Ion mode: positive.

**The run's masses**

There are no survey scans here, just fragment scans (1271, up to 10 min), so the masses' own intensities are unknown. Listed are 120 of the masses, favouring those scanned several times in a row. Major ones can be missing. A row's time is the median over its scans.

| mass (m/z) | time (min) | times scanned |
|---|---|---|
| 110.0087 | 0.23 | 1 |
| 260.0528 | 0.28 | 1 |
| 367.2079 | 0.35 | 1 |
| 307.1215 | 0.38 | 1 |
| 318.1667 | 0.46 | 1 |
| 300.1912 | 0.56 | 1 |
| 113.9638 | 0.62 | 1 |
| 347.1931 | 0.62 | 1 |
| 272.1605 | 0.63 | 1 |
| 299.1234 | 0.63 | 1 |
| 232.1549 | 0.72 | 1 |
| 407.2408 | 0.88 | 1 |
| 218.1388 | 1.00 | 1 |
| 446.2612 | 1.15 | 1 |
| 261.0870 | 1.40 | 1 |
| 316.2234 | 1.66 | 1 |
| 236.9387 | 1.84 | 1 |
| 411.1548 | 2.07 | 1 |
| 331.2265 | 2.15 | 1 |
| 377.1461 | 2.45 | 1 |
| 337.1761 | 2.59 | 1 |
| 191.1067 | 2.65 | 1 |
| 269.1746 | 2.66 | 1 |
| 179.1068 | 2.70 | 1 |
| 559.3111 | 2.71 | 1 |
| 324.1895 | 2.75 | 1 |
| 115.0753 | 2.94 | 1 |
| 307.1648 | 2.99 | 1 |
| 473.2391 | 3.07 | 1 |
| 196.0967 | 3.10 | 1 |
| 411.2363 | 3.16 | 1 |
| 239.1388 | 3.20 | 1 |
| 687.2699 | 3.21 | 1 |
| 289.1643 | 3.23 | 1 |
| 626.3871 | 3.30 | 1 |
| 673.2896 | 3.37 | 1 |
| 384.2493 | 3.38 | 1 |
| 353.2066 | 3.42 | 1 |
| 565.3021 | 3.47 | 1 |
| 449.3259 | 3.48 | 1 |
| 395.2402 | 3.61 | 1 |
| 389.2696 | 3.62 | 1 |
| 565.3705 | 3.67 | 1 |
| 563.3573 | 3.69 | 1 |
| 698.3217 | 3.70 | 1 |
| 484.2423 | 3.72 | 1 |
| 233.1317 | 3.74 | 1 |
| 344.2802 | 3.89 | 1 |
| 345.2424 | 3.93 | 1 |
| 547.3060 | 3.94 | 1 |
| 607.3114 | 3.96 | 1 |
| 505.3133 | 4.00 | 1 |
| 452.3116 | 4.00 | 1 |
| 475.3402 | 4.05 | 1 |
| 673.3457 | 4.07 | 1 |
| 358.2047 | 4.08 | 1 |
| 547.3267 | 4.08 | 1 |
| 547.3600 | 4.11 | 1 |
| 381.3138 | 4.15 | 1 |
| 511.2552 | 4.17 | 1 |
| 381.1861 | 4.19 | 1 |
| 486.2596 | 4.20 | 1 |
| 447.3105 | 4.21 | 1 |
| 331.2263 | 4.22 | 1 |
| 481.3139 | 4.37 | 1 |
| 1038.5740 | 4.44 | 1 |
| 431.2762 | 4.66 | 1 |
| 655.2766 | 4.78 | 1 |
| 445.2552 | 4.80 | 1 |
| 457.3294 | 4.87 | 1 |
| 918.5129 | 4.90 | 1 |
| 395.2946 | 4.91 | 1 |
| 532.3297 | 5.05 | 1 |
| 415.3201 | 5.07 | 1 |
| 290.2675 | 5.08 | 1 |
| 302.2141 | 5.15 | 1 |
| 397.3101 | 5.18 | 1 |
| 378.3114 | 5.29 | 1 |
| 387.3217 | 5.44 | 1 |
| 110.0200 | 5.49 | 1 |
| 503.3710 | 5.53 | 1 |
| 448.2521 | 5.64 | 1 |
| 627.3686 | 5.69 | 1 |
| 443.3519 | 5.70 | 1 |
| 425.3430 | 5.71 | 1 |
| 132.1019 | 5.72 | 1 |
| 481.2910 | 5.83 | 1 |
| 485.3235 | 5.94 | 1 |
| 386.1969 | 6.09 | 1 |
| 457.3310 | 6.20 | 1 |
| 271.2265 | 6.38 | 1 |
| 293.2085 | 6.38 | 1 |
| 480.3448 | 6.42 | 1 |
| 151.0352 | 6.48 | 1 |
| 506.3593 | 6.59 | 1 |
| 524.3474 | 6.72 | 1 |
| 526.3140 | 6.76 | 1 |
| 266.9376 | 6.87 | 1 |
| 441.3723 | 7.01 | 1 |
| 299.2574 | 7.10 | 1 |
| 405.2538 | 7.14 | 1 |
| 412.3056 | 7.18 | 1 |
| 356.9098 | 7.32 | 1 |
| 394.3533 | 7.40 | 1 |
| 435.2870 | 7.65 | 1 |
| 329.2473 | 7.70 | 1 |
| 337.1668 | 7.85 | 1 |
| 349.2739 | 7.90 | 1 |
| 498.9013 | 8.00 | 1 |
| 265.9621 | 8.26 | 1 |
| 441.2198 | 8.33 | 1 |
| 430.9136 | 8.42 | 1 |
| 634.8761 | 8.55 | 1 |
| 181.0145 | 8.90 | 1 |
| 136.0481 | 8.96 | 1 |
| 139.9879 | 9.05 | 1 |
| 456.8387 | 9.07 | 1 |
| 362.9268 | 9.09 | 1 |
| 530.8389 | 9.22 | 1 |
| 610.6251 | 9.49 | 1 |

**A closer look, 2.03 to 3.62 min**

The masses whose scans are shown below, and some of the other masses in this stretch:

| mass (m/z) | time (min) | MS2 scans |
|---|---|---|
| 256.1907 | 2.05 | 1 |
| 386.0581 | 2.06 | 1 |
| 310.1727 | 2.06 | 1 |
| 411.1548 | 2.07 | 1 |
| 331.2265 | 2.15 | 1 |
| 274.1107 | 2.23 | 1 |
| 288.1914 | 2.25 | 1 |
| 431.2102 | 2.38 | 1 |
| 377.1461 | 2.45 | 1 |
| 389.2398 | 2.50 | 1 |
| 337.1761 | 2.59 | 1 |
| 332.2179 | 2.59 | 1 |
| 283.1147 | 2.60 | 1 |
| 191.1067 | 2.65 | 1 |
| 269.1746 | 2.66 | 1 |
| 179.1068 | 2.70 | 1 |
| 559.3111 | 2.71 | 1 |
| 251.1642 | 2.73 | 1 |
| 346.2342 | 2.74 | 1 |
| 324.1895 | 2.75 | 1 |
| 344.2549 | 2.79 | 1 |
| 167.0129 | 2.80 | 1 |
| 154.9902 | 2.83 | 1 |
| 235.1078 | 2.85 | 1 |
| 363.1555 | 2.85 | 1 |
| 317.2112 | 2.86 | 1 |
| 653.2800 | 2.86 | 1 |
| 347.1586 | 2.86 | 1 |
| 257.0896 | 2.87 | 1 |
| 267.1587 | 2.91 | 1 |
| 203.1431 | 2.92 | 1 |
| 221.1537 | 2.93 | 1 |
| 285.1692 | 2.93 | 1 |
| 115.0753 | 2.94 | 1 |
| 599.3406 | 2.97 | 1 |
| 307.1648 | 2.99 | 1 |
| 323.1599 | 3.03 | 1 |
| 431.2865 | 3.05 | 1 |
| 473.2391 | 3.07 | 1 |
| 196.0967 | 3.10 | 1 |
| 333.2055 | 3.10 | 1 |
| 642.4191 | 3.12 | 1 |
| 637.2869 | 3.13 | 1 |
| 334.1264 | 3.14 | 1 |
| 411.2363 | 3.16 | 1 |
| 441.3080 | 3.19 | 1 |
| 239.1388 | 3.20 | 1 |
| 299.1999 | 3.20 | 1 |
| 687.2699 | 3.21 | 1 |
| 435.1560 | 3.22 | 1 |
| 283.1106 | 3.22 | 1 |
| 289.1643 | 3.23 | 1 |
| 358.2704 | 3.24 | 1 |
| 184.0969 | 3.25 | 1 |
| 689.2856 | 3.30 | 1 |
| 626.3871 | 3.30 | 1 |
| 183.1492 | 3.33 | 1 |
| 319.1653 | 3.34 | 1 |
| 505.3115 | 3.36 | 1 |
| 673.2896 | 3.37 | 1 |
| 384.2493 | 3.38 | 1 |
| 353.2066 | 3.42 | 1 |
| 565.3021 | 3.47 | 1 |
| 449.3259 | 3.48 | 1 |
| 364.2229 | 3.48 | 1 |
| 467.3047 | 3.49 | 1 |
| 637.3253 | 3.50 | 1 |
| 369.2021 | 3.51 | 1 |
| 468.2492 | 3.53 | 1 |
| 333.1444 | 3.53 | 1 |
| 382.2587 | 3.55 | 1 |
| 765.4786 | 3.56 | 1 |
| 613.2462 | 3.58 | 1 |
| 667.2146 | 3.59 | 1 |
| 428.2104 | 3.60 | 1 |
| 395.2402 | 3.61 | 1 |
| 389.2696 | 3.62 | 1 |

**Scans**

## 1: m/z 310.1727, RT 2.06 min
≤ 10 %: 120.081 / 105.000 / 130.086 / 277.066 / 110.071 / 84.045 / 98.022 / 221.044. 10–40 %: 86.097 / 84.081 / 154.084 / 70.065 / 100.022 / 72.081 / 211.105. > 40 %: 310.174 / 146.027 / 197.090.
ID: C13H25N3NaO4+; most likely C13H25N3O4 as [M+Na]+. No structure assigned. (p = 0.80).
Annotated peaks:
  m/z 70.065 C4H8N+
  m/z 72.081 C4H10N+
  m/z 84.045 C4H6NO+
  m/z 84.081 C5H10N+
  m/z 86.097 C5H12N+
  m/z 98.022 C2H5NNaO2+
  m/z 110.071 C5H8N3+
  m/z 120.081 C8H10N+
  m/z 130.086 C6H12NO2+
  m/z 154.084 C6H13NNaO2+
  m/z 197.090 C7H14N2NaO3+
  m/z 211.105 C8H16N2NaO3+ (loss of C5H9NO)
  m/z 310.174 precursor

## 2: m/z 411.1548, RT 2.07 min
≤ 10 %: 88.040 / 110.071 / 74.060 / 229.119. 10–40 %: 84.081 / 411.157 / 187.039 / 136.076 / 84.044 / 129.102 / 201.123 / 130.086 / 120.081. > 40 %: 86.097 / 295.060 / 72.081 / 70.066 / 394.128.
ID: Neutral losses: NH3 to 394.128. Candidate ion formulas, none certain: C22H23N2O6+, score 0.72; C14H27N4O8S+, score 0.22. Under C22H23N2O6+: assigned ions: 394.128 C22H20NO6+, 295.060 C17H11O5+, 229.119 C10H17N2O4+, 187.039 C11H7O3+, 136.076 C8H10NO+, 130.086 C6H12NO2+, 129.102 C6H13N2O+, 120.081 C8H10N+, 88.040 C3H6NO2+, 86.097 C5H12N+, 84.081 C5H10N+, 84.044 C4H6NO+, 74.060 C3H8NO+, 72.081 C4H10N+, 70.066 C4H8N+.

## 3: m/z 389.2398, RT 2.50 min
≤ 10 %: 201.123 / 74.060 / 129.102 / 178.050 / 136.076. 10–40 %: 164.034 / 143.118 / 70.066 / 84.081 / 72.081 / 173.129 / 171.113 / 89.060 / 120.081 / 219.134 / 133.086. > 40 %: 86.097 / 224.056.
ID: Best ion formula, uncertain: C17H33N4O6+. (p = 0.69).
Annotated peaks:
  m/z 70.066 C4H8N+
  m/z 72.081 C4H10N+
  m/z 74.060 C3H8NO+
  m/z 84.081 C5H10N+
  m/z 86.097 C5H12N+
  m/z 89.060 C4H9O2+
  m/z 120.081 C8H10N+
  m/z 129.102 C6H13N2O+
  m/z 133.086 C6H13O3+
  m/z 136.076 C8H10NO+
  m/z 143.118 C7H15N2O+
  m/z 164.034 C8H6NO3+
  m/z 171.113 C8H15N2O2+
  m/z 173.129 C8H17N2O2+
  m/z 178.050 C9H8NO3+
  m/z 201.123 C9H17N2O3+
  m/z 219.134 C9H19N2O4+

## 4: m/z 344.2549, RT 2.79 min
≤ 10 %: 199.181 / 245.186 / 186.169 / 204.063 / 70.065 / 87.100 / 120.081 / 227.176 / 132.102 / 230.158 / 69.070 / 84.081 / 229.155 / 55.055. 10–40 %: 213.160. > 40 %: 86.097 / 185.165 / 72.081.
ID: C17H34N3O4+; most likely C17H33N3O4 as [M+H]+. No structure assigned. (p = 0.99). Likely class: Polypeptides.
Possible structures for C17H33N3O4 [M+H]+ (probability):
  Val-Ile-Ile, CCC(C)C(NC(=O)C(NC(=O)C(N)C(C)C)C(C)CC)C(=O)O: 6%
  Val-Ile-Leu, CCC(C)C(NC(=O)C(N)C(C)C)C(=O)NC(CC(C)C)C(=O)O: 4%
  Val-Leu-Ile, CCC(C)C(NC(=O)C(CC(C)C)NC(=O)C(N)C(C)C)C(=O)O: 3%
  not listed: 87%
Annotated peaks:
  m/z 72.081 C4H10N+
  m/z 86.097 C5H12N+
  m/z 185.165 C10H21N2O+
  m/z 199.181 C11H23N2O+
  m/z 213.160 C11H21N2O2+
  m/z 245.186 C12H25N2O3+ (loss of C5H9NO)

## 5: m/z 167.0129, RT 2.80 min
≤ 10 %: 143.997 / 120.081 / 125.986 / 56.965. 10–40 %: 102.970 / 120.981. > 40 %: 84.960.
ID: Reads as inorganic or metal-containing ion. (p = 0.80)

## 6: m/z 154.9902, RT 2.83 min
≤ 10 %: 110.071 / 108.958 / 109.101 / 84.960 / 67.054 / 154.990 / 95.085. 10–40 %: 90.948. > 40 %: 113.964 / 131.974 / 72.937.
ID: Reads as inorganic or metal-containing ion. (p = 0.80)

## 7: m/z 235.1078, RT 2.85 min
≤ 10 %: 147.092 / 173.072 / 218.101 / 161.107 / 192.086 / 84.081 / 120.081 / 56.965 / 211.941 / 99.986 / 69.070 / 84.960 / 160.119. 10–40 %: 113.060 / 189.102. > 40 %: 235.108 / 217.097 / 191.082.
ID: Tentatively 4-(2-hydroxyethyl)-6,7-dimethyl-1H-quinoxaline-2,3-dione, Cc1cc2[nH]c(=O)c(=O)n(CCO)c2cc1C (C12H14N2O3, [M+H]+). (p = 0.55).
Possible structures for C12H14N2O3 [M+H]+ (probability):
  4-(2-hydroxyethyl)-6,7-dimethyl-1H-quinoxaline-2,3-dione, Cc1cc2[nH]c(=O)c(=O)n(CCO)c2cc1C: 55%
  not listed: 45%
Annotated peaks:
  m/z 113.060 C6H9O2+
  m/z 147.092 C9H11N2+ (loss of C3H4O3)
  m/z 161.107 C10H13N2+ (loss of C2H2O3)
  m/z 173.072 C10H9N2O+ (loss of C2H6O2)
  m/z 189.102 C11H13N2O+ (loss of CH2O2)
  m/z 191.082 C10H11N2O2+ (loss of C2H4O)
  m/z 217.097 C12H13N2O2+ (loss of H2O)
  m/z 235.108 precursor

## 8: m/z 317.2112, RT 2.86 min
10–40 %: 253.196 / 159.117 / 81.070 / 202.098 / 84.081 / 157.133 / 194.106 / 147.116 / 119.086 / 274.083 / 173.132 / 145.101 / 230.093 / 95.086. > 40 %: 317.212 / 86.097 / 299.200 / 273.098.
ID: Neutral losses: H2O to 299.200, CH2O2 + H2O to 253.196. Fragments with one fitting formula: 173.132 C13H17+, 159.117 C12H15+, 157.133 C8H17N2O+, 147.116 C11H15+, 145.101 C11H13+, 119.086 C9H11+, 95.086 C7H11+, 86.097 C5H12N+, 84.081 C5H10N+, 81.070 C6H9+. Commonly read as 86.097 (leucine or isoleucine immonium), 84.081 (lysine or pipecolate immonium), though other structures fit.

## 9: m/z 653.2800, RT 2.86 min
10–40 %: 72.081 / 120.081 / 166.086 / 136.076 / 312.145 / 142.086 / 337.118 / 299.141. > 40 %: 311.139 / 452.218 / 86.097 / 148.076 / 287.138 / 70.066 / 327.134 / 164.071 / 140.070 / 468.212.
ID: Best ion formula, uncertain: C33H41N4O10+. (p = 0.54).
Annotated peaks:
  m/z 70.066 C4H8N+
  m/z 72.081 C4H10N+
  m/z 86.097 C5H12N+
  m/z 120.081 C8H10N+
  m/z 136.076 C8H10NO+
  m/z 140.070 C7H10NO2+
  m/z 142.086 C7H12NO2+
  m/z 148.076 C9H10NO+
  m/z 164.071 C9H10NO2+
  m/z 166.086 C9H12NO2+
  m/z 287.138 C16H19N2O3+
  m/z 299.141 C20H17N3+•
  m/z 311.139 C18H19N2O3+
  m/z 327.134 C18H19N2O4+
  m/z 337.118 C19H17N2O4+
  m/z 452.218 C25H30N3O5+
  m/z 468.212 C25H30N3O6+

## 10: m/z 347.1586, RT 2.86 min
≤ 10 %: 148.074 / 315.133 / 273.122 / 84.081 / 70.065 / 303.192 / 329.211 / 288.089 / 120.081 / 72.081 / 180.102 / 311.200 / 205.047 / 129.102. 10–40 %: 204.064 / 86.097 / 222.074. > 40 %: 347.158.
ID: Best ion formula, uncertain: C16H24N2NaO5+. This ion alone may not settle the call. (p = 0.74).
Annotated peaks:
  m/z 70.065 C4H8N+
  m/z 72.081 C4H10N+
  m/z 84.081 C5H10N+
  m/z 86.097 C5H12N+
  m/z 120.081 C8H10N+
  m/z 129.102 C6H13N2O+
  m/z 148.074 C7H11NNaO+
  m/z 180.102 C10H14NO2+
  m/z 204.064 C9H11NNaO3+
  m/z 205.047 C9H10NaO4+
  m/z 222.074 C9H13NNaO4+
  m/z 315.133 C15H20N2NaO4+ (loss of CH4O)
  m/z 347.158 precursor

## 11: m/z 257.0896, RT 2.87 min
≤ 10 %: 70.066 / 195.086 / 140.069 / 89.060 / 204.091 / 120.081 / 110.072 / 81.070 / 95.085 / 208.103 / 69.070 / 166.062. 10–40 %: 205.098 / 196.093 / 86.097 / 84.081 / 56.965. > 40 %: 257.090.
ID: Comes out with scan 7, and together they fit one molecule, C12H14N2O3, as [M+H]+ there and [M+Na]+ here. That would make the ion C12H14N2NaO3+.

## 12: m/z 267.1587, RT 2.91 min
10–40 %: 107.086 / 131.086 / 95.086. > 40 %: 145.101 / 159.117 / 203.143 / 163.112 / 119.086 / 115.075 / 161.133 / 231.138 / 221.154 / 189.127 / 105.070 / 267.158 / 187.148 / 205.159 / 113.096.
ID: Composition C15H23O4+; not identified further. (p = 1.00).
Annotated peaks:
  m/z 95.086 C7H11+
  m/z 105.070 C8H9+
  m/z 107.086 C8H11+
  m/z 113.096 C7H13O+
  m/z 115.075 C6H11O2+
  m/z 119.086 C9H11+
  m/z 131.086 C10H11+
  m/z 145.101 C11H13+
  m/z 159.117 C12H15+
  m/z 161.133 C12H17+
  m/z 163.112 C11H15O+
  m/z 187.148 C14H19+ (loss of CH4O4)
  m/z 189.127 C13H17O+ (loss of C2H6O3)
  m/z 203.143 C14H19O+ (loss of CH2O2 + H2O)
  m/z 205.159 C14H21O+ (loss of CH2O3)
  m/z 221.154 C14H21O2+ (loss of CH2O2)
  m/z 231.138 C15H19O2+ (loss of 2 H2O)
  m/z 267.158 precursor

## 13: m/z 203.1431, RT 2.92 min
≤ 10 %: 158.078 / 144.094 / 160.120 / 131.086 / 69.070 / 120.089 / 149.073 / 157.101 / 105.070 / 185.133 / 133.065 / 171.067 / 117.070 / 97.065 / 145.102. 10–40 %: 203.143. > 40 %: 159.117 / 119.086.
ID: Composition C14H19O+; not identified further. (p = 0.99).
Annotated peaks:
  m/z 119.086 C9H11+ (loss of C5H8O)
  m/z 159.117 C12H15+ (loss of C2H4O)
  m/z 203.143 precursor

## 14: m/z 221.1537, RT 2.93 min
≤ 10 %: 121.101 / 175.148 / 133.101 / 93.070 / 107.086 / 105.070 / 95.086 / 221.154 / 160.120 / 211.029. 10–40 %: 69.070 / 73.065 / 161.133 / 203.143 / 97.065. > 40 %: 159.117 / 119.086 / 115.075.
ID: Composition C14H21O2+; not identified further. (p = 1.00).
Annotated peaks:
  m/z 69.070 C5H9+
  m/z 73.065 C4H9O+
  m/z 93.070 C7H9+
  m/z 95.086 C7H11+
  m/z 97.065 C6H9O+
  m/z 105.070 C8H9+
  m/z 107.086 C8H11+
  m/z 115.075 C6H11O2+
  m/z 119.086 C9H11+
  m/z 121.101 C9H13+
  m/z 133.101 C10H13+ (loss of C4H8O2)
  m/z 159.117 C12H15+ (loss of C2H6O2)
  m/z 161.133 C12H17+ (loss of C2H4O2)
  m/z 175.148 C13H19+ (loss of CH2O2)
  m/z 203.143 C14H19O+ (loss of H2O)
  m/z 221.154 precursor

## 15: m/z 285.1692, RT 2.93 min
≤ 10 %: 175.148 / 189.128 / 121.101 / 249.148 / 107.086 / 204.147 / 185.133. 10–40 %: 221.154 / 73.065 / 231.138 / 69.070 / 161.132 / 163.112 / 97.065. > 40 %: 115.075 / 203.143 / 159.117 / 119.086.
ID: Composition C15H25O5+; not identified further. (p = 0.99).
Annotated peaks:
  m/z 69.070 C5H9+
  m/z 73.065 C4H9O+
  m/z 97.065 C6H9O+
  m/z 107.086 C8H11+
  m/z 115.075 C6H11O2+
  m/z 119.086 C9H11+
  m/z 121.101 C9H13+
  m/z 159.117 C12H15+
  m/z 161.132 C12H17+
  m/z 163.112 C11H15O+
  m/z 175.148 C13H19+
  m/z 185.133 C14H17+
  m/z 189.128 C13H17O+
  m/z 203.143 C14H19O+
  m/z 221.154 C14H21O2+ (loss of CH2O2 + H2O)
  m/z 231.138 C15H19O2+ (loss of 3 H2O)
  m/z 249.148 C15H21O3+ (loss of 2 H2O)

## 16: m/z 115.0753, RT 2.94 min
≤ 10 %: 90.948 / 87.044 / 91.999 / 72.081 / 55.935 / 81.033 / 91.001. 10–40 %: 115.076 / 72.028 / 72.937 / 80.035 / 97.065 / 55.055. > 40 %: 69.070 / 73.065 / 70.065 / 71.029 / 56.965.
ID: Neutral losses: H2O to 97.065, C2H2O to 73.065, CH2O2 to 69.070, C2H4O2 to 55.055. Fragments with one fitting formula: 97.065 C6H9O+, 87.044 C4H7O2+, 73.065 C4H9O+, 70.065 C4H8N+, 69.070 C5H9+, 55.055 C4H7+. Commonly read as 70.065 (proline immonium), though other structures fit.

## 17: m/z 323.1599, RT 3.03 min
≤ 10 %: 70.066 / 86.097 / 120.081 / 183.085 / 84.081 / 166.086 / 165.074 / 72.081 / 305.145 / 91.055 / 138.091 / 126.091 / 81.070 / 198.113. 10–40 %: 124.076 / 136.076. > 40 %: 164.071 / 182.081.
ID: Best ion formula, uncertain: C16H23N2O5+. (p = 0.51).
Annotated peaks:
  m/z 70.066 C4H8N+
  m/z 84.081 C5H10N+
  m/z 86.097 C5H12N+
  m/z 120.081 C8H10N+
  m/z 124.076 C7H10NO+
  m/z 136.076 C8H10NO+
  m/z 164.071 C9H10NO2+
  m/z 166.086 C9H12NO2+
  m/z 182.081 C9H12NO3+

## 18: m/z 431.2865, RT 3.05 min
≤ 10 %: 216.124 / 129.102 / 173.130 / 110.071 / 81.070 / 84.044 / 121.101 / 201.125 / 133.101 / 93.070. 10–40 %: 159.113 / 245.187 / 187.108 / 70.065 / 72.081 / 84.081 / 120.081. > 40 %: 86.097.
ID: C20H39N4O6+; most likely C20H38N4O6 as [M+H]+. No structure assigned. (p = 0.96). Likely class: Carboxylic acids and derivatives.
Annotated peaks:
  m/z 70.065 C4H8N+
  m/z 72.081 C4H10N+
  m/z 81.070 C6H9+
  m/z 84.044 C4H6NO+
  m/z 84.081 C5H10N+
  m/z 86.097 C5H12N+
  m/z 110.071 C5H8N3+
  m/z 120.081 C8H10N+
  m/z 121.101 C9H13+
  m/z 129.102 C6H13N2O+
  m/z 133.101 C10H13+
  m/z 159.113 C7H15N2O2+
  m/z 187.108 C8H15N2O3+
  m/z 216.124 C10H18NO4+
  m/z 245.187 C12H25N2O3+

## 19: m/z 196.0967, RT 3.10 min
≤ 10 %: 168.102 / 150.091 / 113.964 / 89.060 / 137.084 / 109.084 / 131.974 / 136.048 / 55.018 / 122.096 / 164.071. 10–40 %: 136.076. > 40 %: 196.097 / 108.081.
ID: Composition C10H14NO3+; not identified further. (p = 1.00).
Annotated peaks:
  m/z 108.081 C7H10N+ (loss of C3H4O3)
  m/z 136.076 C8H10NO+ (loss of C2H4O2)
  m/z 150.091 C9H12NO+ (loss of CH2O2)
  m/z 168.102 C9H14NO2+ (loss of CO)
  m/z 196.097 precursor

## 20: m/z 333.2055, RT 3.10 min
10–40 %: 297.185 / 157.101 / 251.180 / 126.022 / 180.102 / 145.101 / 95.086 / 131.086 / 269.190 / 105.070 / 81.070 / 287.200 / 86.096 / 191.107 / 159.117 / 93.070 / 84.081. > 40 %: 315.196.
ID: Formula only (level 4): ion C20H29O4+; adduct uncertain.
Annotated peaks:
  m/z 81.070 C6H9+
  m/z 93.070 C7H9+
  m/z 95.086 C7H11+
  m/z 105.070 C8H9+
  m/z 131.086 C10H11+
  m/z 145.101 C11H13+
  m/z 157.101 C12H13+
  m/z 159.117 C12H15+
  m/z 191.107 C12H15O2+
  m/z 251.180 C19H23+
  m/z 269.190 C19H25O+ (loss of CH2O2 + H2O)
  m/z 287.200 C19H27O2+ (loss of CH2O2)
  m/z 297.185 C20H25O2+ (loss of 2 H2O)
  m/z 315.196 C20H27O3+ (loss of H2O)

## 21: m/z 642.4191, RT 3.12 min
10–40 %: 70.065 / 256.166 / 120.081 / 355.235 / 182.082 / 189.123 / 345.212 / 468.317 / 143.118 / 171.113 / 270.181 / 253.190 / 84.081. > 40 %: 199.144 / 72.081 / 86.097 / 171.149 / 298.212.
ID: C30H56N7O8+; most likely C30H55N7O8 as [M+H]+. No structure assigned. (p = 0.92). Likely class: Polypeptides.
Annotated peaks:
  m/z 70.065 C4H8N+
  m/z 72.081 C4H10N+
  m/z 84.081 C5H10N+
  m/z 86.097 C5H12N+
  m/z 120.081 C8H10N+
  m/z 143.118 C7H15N2O+
  m/z 171.113 C8H15N2O2+
  m/z 171.149 C9H19N2O+
  m/z 182.082 C9H12NO3+
  m/z 189.123 C8H17N2O3+
  m/z 199.144 C10H19N2O2+
  m/z 253.190 C12H23N5O+•
  m/z 256.166 C12H22N3O3+
  m/z 270.181 C13H24N3O3+
  m/z 345.212 C13H27N7O4+•
  m/z 355.235 C17H31N4O4+
  m/z 468.317 C23H42N5O5+

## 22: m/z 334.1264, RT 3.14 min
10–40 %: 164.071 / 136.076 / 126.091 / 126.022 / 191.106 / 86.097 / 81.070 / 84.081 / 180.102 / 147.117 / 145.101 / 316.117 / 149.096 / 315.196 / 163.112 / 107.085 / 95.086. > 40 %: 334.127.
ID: Composition C15H21NNaO6+; not identified further. This ion alone may not settle the call. (p = 0.94).
Annotated peaks:
  m/z 81.070 C6H9+
  m/z 84.081 C5H10N+
  m/z 86.097 C5H12N+
  m/z 95.086 C7H11+
  m/z 107.085 C8H11+
  m/z 126.091 C7H12NO+
  m/z 136.076 C8H10NO+
  m/z 145.101 C11H13+
  m/z 147.117 C11H15+
  m/z 149.096 C10H13O+
  m/z 163.112 C11H15O+
  m/z 164.071 C9H10NO2+
  m/z 180.102 C10H14NO2+
  m/z 191.106 C12H15O2+
  m/z 334.127 precursor

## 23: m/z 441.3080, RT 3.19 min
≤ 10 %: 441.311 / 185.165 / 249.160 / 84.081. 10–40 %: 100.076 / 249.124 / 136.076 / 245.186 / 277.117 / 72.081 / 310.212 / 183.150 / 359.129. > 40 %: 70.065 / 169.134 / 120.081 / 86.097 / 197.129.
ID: C22H41N4O5+; most likely C22H40N4O5 as [M+H]+. No structure assigned. (p = 0.94).
Annotated peaks:
  m/z 70.065 C4H8N+
  m/z 72.081 C4H10N+
  m/z 84.081 C5H10N+
  m/z 86.097 C5H12N+
  m/z 100.076 C5H10NO+
  m/z 120.081 C8H10N+
  m/z 136.076 C8H10NO+
  m/z 169.134 C9H17N2O+
  m/z 183.150 C10H19N2O+
  m/z 185.165 C10H21N2O+
  m/z 197.129 C10H17N2O2+
  m/z 245.186 C12H25N2O3+
  m/z 249.160 C14H21N2O2+
  m/z 310.212 C16H28N3O3+
  m/z 441.311 precursor

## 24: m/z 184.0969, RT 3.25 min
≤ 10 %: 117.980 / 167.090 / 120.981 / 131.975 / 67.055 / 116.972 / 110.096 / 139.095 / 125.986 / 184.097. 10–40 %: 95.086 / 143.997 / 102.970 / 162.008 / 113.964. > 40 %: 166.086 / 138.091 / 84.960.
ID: C9H14NO3+; most likely C9H13NO3 as [M+H]+. No structure assigned. (p = 0.96).
Annotated peaks:
  m/z 95.086 C7H11+ (loss of C2H3NO3)
  m/z 138.091 C8H12NO+ (loss of CH2O2)
  m/z 166.086 C9H12NO2+ (loss of H2O)
  m/z 184.097 precursor

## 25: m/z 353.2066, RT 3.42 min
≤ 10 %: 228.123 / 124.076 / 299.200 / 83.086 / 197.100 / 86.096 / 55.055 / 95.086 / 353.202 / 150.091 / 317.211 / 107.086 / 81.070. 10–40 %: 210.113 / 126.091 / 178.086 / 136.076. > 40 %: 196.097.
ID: Fragments with one fitting formula: 136.076 C8H10NO+, 126.091 C7H12NO+, 124.076 C7H10NO+, 83.086 C6H11+. Candidate ion formulas, none certain: C18H29N2O5+, score 0.42.

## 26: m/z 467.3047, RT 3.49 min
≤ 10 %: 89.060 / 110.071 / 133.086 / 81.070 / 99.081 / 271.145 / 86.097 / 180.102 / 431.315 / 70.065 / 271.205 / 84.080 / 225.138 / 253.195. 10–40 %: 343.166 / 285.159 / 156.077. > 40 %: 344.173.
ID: Fragments with one fitting formula: 156.077 C6H10N3O2+, 110.071 C5H8N3+, 89.060 C4H9O2+.

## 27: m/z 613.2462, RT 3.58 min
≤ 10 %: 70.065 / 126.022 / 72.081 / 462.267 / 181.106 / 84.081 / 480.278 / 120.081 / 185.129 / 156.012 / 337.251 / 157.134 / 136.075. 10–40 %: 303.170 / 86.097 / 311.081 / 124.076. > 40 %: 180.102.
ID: Fragments with one fitting formula: 124.076 C7H10NO+, 86.097 C5H12N+, 84.081 C5H10N+, 72.081 C4H10N+, 70.065 C4H8N+. Commonly read as 86.097 (leucine or isoleucine immonium), though other structures fit.

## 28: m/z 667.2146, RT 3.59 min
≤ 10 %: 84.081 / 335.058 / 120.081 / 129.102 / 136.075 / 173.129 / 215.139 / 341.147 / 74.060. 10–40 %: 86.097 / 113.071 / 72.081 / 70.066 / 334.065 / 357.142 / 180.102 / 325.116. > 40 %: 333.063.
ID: Fragments with one fitting formula: 173.129 C8H17N2O2+, 129.102 C6H13N2O+, 120.081 C8H10N+, 113.071 C5H9N2O+, 86.097 C5H12N+, 84.081 C5H10N+, 72.081 C4H10N+, 70.066 C4H8N+. Commonly read as 86.097 (leucine or isoleucine immonium), 70.066 (proline immonium), though other structures fit.

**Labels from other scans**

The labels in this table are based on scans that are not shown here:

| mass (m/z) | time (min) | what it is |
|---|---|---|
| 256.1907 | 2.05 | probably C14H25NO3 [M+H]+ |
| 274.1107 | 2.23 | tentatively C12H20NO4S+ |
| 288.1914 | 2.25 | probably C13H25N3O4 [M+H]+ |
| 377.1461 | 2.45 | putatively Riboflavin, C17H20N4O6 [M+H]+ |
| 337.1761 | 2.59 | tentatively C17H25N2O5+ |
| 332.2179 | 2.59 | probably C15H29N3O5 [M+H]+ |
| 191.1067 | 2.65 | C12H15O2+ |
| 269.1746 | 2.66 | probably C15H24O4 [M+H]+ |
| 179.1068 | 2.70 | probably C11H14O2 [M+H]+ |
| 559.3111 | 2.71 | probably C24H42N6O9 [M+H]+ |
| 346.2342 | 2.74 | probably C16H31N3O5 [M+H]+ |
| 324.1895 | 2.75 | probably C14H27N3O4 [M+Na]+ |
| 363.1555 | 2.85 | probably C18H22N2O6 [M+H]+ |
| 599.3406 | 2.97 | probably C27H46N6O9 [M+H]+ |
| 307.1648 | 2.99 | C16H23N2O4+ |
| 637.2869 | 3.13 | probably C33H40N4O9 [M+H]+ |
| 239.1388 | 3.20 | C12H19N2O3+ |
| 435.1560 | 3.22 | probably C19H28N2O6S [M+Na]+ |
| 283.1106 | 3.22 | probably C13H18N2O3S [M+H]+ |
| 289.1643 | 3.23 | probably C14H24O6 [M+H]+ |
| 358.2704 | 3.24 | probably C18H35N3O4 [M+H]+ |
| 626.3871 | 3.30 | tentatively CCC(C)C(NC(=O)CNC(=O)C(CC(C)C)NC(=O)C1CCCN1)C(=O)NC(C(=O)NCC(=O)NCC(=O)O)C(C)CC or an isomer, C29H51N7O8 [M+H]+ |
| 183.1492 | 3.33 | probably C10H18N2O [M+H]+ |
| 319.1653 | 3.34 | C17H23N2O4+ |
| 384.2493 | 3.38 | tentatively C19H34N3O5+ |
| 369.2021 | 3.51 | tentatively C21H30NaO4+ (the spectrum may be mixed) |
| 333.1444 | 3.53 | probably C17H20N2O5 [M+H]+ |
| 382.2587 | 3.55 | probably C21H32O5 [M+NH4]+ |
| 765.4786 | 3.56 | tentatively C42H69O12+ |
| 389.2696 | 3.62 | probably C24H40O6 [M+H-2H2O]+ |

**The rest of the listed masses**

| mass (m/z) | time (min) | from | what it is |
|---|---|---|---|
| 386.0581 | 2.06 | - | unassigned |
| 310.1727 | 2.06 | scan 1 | probably C13H25N3O4 [M+Na]+ |
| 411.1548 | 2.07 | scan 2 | unassigned |
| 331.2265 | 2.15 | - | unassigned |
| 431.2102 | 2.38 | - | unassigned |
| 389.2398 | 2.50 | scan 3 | tentatively C17H33N4O6+ |
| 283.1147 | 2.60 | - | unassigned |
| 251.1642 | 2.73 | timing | probably [M+H-H2O]+ of the molecule that gives 269.1746 (C15H24O4) |
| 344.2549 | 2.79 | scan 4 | probably C17H33N3O4 [M+H]+ |
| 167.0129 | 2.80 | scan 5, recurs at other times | probably an inorganic or metal-containing ion (perhaps background, or a peak's tail) |
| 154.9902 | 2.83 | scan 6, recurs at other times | probably an inorganic or metal-containing ion (perhaps background, or a peak's tail) |
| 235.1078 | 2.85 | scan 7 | tentatively 4-(2-hydroxyethyl)-6,7-dimethyl-1H-quinoxaline-2,3-dione, C12H14N2O3 [M+H]+ |
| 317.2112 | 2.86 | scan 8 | unassigned |
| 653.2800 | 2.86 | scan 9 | tentatively C33H41N4O10+ |
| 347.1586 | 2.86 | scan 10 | tentatively C16H24N2NaO5+ |
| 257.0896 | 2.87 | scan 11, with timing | probably [M+Na]+ of the molecule that gives 235.1078 (C12H14N2O3) |
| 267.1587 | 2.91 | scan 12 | C15H23O4+ |
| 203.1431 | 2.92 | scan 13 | C14H19O+ |
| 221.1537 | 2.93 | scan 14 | C14H21O2+ |
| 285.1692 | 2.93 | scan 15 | C15H25O5+ |
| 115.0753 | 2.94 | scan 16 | unassigned |
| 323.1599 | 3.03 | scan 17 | tentatively C16H23N2O5+ |
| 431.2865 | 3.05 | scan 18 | probably C20H38N4O6 [M+H]+ |
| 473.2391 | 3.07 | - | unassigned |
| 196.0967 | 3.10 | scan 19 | C10H14NO3+ |
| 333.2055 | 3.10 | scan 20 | C20H29O4+ |
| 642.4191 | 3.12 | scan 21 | probably C30H55N7O8 [M+H]+ |
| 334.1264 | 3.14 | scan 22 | probably C15H21NNaO6+ |
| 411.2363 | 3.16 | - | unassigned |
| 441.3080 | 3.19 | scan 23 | probably C22H40N4O5 [M+H]+ |
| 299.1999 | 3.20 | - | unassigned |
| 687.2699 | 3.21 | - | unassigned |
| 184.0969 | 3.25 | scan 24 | probably C9H13NO3 [M+H]+ |
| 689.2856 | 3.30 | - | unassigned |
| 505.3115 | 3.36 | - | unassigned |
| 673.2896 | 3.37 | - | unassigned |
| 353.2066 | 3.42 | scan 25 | unassigned |
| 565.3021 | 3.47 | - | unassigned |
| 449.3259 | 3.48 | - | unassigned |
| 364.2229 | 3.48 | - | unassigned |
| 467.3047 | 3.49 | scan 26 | unassigned |
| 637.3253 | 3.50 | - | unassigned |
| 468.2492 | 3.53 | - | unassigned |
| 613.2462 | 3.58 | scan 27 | unassigned |
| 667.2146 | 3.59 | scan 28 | unassigned |
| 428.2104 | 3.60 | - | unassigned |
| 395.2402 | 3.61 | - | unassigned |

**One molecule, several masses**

- At 2.66 min, 2 masses probably come from one molecule, C15H24O4: 269.1746 [M+H]+ and 251.1642 [M+H-H2O]+.
- At 2.85 min, 2 masses probably come from one molecule, tentatively 4-(2-hydroxyethyl)-6,7-dimethyl-1H-quinoxaline-2,3-dione (C12H14N2O3): 235.1078 [M+H]+ and 257.0896 [M+Na]+.